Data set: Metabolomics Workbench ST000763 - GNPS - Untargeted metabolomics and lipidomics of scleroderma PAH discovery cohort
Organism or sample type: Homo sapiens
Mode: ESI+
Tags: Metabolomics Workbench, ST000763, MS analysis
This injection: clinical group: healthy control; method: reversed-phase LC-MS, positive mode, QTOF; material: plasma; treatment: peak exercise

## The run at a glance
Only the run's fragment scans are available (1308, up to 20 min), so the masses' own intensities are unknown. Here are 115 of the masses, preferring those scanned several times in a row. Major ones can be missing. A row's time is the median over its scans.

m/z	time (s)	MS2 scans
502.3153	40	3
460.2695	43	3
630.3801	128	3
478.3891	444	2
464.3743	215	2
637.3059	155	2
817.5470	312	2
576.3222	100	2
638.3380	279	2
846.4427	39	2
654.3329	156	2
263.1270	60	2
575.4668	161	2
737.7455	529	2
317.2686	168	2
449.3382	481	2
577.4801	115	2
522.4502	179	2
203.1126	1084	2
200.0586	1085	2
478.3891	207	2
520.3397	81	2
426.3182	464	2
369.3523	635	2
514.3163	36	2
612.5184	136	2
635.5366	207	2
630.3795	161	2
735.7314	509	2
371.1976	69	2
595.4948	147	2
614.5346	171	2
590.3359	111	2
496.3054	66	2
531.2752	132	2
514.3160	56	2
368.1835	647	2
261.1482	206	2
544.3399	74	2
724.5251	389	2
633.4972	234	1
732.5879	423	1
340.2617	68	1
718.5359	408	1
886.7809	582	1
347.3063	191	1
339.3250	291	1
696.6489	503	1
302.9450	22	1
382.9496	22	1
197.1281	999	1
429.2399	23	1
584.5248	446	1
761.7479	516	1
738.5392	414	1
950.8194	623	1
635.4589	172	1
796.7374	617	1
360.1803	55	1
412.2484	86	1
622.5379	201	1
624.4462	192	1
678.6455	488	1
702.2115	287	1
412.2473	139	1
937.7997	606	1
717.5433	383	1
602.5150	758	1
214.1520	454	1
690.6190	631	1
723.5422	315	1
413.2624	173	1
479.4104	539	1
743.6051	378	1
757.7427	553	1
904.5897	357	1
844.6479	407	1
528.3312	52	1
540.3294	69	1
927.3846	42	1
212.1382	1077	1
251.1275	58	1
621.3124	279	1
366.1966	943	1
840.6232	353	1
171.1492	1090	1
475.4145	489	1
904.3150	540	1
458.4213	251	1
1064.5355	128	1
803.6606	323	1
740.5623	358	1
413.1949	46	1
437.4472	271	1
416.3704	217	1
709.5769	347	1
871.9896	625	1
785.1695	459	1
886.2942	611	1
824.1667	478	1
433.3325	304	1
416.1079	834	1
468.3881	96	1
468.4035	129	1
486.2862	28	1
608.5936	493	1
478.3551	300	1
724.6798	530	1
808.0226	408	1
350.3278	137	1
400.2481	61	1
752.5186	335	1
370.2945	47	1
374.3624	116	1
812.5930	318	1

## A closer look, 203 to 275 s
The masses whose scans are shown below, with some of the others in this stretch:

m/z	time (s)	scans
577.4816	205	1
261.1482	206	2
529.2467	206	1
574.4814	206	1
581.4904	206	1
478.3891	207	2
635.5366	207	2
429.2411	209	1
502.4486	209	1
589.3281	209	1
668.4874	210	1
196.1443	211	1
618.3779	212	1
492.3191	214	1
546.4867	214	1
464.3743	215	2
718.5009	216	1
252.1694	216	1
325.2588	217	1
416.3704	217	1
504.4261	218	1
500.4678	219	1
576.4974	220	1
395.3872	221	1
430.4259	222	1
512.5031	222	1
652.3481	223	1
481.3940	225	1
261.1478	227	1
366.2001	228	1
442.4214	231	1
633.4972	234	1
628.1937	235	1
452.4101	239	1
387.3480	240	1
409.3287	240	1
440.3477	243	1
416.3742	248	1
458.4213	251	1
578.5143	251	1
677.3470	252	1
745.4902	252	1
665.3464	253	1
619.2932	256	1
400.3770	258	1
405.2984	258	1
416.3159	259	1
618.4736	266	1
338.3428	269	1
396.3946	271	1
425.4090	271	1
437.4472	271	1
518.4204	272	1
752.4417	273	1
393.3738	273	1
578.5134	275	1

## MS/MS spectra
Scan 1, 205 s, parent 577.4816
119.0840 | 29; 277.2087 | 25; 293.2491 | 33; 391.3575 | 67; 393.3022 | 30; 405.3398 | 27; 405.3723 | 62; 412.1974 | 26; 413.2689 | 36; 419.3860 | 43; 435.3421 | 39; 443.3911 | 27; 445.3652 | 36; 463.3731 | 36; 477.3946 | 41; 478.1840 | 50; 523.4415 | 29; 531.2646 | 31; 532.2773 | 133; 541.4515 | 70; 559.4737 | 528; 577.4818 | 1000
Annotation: Best ion formula, uncertain: C36H65O5+.
Assigned peaks: m/z 293.2491 C19H33O2+ | m/z 391.3575 C26H47O2+ | m/z 393.3022 C24H41O4+ | m/z 405.3398 C26H45O3+ | m/z 405.3723 C27H49O2+ | m/z 443.3911 C30H51O2+ | m/z 477.3946 C30H53O4+ | m/z 559.4737 C36H63O4+ | m/z 577.4818 precursor

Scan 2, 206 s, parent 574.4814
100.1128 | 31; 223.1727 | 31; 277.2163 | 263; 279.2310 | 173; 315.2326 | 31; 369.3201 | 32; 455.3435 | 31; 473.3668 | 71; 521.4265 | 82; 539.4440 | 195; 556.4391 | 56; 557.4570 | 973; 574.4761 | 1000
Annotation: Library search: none. Candidate ion formulas, none certain: C36H64NO4+, score 0.89; C34H65NNaO4+, score 0.11. Top candidate: [M+NH4]+ of C36H60O4. Assuming C36H64NO4+: peaks explained: 557.4570 C36H61O4+, 539.4440 C36H59O3+, 279.2310 C18H31O2+, 277.2163 C18H29O2+. Neutral losses: NH3 to 557.4570, H2O + NH3 to 539.4440.

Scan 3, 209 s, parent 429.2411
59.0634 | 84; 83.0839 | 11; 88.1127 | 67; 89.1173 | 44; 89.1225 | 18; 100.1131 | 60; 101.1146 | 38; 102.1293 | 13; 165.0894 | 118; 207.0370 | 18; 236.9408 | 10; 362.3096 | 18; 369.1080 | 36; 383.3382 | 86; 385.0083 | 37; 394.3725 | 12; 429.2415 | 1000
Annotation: Reads as siloxane background ion. A better scan would help confirm this.

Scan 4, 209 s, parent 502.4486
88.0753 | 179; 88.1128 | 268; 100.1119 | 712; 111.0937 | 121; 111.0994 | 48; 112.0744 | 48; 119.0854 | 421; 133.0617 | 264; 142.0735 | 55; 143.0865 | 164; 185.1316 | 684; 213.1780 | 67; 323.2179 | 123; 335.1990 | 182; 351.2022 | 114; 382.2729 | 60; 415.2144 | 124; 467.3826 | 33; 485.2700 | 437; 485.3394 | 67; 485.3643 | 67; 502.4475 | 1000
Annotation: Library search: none. No formula scored well. Fragments with one fitting formula: 143.0865 C11H11+, 119.0854 C9H11+, 100.1119 C6H14N+, 88.1128 C5H14N+, 88.0753 C4H10NO+.

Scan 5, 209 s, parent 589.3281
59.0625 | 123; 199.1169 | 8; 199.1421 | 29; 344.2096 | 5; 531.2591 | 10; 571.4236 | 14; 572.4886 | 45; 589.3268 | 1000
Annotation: Best ion formula, uncertain: C35H45N2O6+. This ion alone may not settle the call.

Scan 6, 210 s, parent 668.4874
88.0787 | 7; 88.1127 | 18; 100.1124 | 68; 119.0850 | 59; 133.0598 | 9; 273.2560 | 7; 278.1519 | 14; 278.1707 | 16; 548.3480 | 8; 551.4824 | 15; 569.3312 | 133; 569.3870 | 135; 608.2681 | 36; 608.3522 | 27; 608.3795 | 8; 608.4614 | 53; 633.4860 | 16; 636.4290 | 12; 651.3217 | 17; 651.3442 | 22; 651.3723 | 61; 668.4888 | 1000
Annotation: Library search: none. No formula scored well. Fragments with one fitting formula: 119.0850 C9H11+, 100.1124 C6H14N+, 88.1127 C5H14N+.

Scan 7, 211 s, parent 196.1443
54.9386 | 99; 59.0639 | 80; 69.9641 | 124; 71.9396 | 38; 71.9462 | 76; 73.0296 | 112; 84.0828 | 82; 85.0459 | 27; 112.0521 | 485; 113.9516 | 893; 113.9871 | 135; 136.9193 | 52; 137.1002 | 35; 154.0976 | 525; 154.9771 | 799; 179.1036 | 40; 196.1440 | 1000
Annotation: Best ion formula, uncertain: C10H18N3O+. May be an in-source fragment. Some main peaks are unassigned, so the spectrum may be mixed.

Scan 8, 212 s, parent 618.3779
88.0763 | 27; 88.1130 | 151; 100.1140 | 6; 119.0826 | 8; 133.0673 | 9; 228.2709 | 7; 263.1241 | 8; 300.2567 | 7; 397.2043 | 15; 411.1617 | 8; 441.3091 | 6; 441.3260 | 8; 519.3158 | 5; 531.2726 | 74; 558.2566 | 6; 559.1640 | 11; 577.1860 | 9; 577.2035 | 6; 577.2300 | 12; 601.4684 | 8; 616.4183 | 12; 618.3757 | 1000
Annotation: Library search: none. No formula scored well. Fragments with one fitting formula: 88.1130 C5H14N+, 88.0763 C4H10NO+.

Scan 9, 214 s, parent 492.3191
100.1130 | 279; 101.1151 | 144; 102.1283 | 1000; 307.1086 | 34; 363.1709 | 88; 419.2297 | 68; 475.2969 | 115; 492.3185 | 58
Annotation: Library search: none. No formula scored well. Fragments with one fitting formula: 102.1283 C6H16N+, 100.1130 C6H14N+.

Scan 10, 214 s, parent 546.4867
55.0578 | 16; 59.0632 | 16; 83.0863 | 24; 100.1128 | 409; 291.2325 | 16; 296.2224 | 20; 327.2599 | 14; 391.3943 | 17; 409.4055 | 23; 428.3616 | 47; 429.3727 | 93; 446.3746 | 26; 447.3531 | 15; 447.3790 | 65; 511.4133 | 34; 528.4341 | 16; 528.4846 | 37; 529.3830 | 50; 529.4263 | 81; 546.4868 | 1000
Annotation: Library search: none. Candidate ion formulas, none certain: C35H64NO3+, score 0.51. Top candidate: [M+H]+ of C35H63NO3. Assuming C35H64NO3+: assigned product ions: 429.3727 C29H49O2+, 409.4055 C27H53O2+, 391.3943 C27H51O+, 296.2224 C17H30NO3+, 100.1128 C6H14N+, 83.0863 C6H11+.

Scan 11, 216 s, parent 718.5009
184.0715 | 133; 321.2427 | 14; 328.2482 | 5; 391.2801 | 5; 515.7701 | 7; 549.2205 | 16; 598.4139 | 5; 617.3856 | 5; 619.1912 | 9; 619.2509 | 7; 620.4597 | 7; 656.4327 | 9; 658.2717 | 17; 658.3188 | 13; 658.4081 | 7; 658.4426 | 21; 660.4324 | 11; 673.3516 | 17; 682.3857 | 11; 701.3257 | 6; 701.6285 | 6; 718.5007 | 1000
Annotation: Best ion formula, uncertain: C38H73NO9P+.

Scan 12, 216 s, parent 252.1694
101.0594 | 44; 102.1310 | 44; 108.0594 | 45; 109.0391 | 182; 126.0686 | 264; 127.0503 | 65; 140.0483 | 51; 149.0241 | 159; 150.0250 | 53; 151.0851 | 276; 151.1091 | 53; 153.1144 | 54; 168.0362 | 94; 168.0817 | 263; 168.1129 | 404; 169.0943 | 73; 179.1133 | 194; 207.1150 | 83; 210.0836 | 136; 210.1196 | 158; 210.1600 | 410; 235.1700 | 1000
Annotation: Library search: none. No formula scored well. Neutral losses: C2H2O to 210.1600. Fragments with one fitting formula: 168.1129 C8H14N3O+, 127.0503 C5H7N2O2+, 109.0391 C5H5N2O+.

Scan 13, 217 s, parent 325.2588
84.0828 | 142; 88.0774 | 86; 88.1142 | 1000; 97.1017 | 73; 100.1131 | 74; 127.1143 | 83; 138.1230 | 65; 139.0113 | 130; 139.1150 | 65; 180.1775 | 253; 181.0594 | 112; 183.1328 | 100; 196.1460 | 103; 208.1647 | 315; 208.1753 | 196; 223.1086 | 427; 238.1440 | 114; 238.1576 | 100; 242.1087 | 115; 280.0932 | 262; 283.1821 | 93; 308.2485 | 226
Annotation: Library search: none. No formula scored well. Fragments with one fitting formula: 100.1131 C6H14N+, 97.1017 C7H13+.

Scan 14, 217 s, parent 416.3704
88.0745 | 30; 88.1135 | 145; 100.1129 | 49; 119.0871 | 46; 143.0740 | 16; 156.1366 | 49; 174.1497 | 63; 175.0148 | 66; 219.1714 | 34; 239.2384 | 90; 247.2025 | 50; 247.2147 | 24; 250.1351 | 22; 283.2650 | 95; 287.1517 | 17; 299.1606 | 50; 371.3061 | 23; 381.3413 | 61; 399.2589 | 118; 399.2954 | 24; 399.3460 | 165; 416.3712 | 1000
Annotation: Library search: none. No formula scored well. Neutral losses: NH3 to 399.3460. Fragments with one fitting formula: 174.1497 C9H20NO2+, 100.1129 C6H14N+.

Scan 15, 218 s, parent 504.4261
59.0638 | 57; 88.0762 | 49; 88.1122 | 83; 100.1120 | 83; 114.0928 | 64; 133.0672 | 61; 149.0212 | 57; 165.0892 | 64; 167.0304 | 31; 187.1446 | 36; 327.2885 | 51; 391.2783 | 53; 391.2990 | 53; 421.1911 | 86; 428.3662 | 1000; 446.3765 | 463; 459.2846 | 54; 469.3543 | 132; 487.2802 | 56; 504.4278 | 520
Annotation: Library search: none. No formula scored well. Fragments with one fitting formula: 100.1120 C6H14N+, 88.1122 C5H14N+.

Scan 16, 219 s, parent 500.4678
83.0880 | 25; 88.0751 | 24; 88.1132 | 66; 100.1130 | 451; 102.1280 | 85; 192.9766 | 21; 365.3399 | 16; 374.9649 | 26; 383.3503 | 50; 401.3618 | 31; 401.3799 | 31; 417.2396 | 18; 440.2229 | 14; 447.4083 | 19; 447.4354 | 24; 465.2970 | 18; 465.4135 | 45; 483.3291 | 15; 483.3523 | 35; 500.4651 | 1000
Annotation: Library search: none. Candidate ion formulas, none certain: C30H62NO4+, score 0.88. Assuming C30H62NO4+: assigned ions: 401.3799 C28H49O+, 401.3618 C24H49O4+.

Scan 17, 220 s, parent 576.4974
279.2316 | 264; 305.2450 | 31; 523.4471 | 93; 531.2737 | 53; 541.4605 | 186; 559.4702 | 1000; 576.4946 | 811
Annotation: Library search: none. No formula scored well. Neutral losses: NH3 to 559.4702, H2O + NH3 to 541.4605.

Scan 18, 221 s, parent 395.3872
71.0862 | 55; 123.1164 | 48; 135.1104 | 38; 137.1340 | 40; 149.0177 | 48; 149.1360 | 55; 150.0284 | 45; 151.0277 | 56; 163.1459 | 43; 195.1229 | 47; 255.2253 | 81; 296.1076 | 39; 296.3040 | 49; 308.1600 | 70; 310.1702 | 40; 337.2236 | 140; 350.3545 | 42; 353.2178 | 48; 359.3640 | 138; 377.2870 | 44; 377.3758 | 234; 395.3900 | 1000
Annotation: Composition C26H51O2+; not identified further. A better scan would help confirm this.

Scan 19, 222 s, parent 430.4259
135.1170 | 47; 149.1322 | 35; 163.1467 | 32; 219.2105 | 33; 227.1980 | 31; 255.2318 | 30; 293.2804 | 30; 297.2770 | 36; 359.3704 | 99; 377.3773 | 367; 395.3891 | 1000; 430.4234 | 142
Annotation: C26H56NO3+; most likely C26H52O3 as [M+NH4]+. No structure assigned. Class: Fatty Acyls.
Assigned peaks: m/z 135.1170 C10H15+ | m/z 359.3704 C26H47+ | m/z 377.3773 C26H49O+ | m/z 395.3891 C26H51O2+ | m/z 430.4234 precursor
Possible structures for C26H52O3 [M+NH4]+ (probability): 16-hydroxyhexacosanoic acid, CCCCCCCCCCC(O)CCCCCCCCCCCCCCC(=O)O, p=5% | 17-hydroxyhexacosanoic acid, CCCCCCCCCC(O)CCCCCCCCCCCCCCCC(=O)O, p=4% | 15-hydroxyhexacosanoic acid, CCCCCCCCCCCC(O)CCCCCCCCCCCCCC(=O)O, p=4% | 14-hydroxyhexacosanoic acid, CCCCCCCCCCCCC(O)CCCCCCCCCCCCC(=O)O, p=4% | 20-hydroxyhexacosanoic acid, CCCCCCC(O)CCCCCCCCCCCCCCCCCCC(=O)O, p=4% | other, p=79%

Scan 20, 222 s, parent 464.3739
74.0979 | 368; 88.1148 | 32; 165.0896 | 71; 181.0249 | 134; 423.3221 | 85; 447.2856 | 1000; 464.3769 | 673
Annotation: Best ion formula, uncertain: C28H50NO4+. A better scan would help confirm this.

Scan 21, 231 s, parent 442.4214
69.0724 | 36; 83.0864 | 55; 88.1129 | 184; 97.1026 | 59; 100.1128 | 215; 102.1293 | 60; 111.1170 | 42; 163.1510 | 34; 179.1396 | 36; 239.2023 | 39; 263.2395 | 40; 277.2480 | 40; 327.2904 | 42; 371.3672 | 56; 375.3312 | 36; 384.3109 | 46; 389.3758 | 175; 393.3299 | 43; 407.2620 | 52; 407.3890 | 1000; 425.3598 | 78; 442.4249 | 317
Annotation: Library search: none. No formula scored well. Fragments with one fitting formula: 100.1128 C6H14N+, 88.1129 C5H14N+, 83.0864 C6H11+.

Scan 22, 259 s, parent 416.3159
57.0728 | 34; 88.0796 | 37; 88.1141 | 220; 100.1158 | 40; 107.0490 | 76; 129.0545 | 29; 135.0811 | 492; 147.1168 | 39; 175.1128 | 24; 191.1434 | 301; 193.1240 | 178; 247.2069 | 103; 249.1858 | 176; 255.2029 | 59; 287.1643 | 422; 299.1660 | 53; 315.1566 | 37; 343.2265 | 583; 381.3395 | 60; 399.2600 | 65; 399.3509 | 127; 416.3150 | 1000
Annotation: Composition C26H42NO3+; not identified further. Class: Benzene and substituted derivatives.
Assigned peaks: m/z 107.0490 C7H7O+ | m/z 129.0545 C6H9O3+ | m/z 135.0811 C9H11O+ | m/z 147.1168 C11H15+ | m/z 175.1128 C12H15O+ | m/z 191.1434 C13H19O+ | m/z 247.2069 C17H27O+ | m/z 249.1858 C16H25O2+ | m/z 287.1643 C18H23O3+ | m/z 343.2265 C22H31O3+ | m/z 416.3150 precursor
Possible structures for C26H38O3 [M+NH4]+ (probability): CC(C)(C)c1ccc(OCCCOCCCOc2ccc(C(C)(C)C)cc2)cc1 (in silico), p=11% | other, p=89%

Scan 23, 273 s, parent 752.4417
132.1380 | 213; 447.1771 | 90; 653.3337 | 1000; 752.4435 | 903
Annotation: Ion C42H55FN9O3+; neutral C42H54FN9O3, RDBE 20; structure open.
Assigned peaks: m/z 132.1380 C7H18NO+ | m/z 447.1771 C31H24FO2+ | m/z 653.3337 C36H42FN8O3+ | m/z 752.4435 precursor

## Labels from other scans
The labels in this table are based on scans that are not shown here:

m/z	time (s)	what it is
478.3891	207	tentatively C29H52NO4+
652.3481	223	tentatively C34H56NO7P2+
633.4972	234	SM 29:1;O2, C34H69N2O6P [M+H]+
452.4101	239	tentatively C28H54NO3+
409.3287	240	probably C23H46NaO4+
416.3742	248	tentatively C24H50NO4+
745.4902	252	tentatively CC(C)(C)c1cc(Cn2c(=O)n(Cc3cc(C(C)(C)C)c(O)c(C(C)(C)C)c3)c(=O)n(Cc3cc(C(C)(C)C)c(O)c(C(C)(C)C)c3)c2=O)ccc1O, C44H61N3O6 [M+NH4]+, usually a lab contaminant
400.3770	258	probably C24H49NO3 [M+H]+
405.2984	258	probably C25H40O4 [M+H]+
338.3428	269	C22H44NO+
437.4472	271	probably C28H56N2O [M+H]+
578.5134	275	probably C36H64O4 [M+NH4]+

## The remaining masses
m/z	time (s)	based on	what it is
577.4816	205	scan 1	tentatively C36H65O5+
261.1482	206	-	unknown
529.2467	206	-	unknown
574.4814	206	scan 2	unknown
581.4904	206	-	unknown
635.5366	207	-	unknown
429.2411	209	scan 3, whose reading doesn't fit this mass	unknown
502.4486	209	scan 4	unknown
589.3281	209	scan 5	tentatively C35H45N2O6+
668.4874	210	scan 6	unknown
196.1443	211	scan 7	tentatively C10H18N3O+ (the spectrum may be mixed)
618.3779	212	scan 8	unknown
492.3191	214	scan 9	unknown
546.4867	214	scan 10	unknown
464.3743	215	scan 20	tentatively C28H50NO4+
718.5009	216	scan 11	tentatively C38H73NO9P+
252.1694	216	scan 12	unknown
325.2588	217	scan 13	unknown
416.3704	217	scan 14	unknown
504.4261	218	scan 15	unknown
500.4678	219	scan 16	unknown
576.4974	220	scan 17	unknown
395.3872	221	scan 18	probably C26H51O2+
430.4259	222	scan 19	probably C26H52O3 [M+NH4]+
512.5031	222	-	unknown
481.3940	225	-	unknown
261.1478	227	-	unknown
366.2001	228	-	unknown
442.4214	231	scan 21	unknown
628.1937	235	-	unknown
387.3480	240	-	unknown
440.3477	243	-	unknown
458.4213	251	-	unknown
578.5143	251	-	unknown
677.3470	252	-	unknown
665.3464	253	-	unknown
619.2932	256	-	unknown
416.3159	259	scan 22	C26H42NO3+
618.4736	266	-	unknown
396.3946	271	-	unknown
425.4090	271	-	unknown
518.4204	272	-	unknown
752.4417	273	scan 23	C42H55FN9O3+
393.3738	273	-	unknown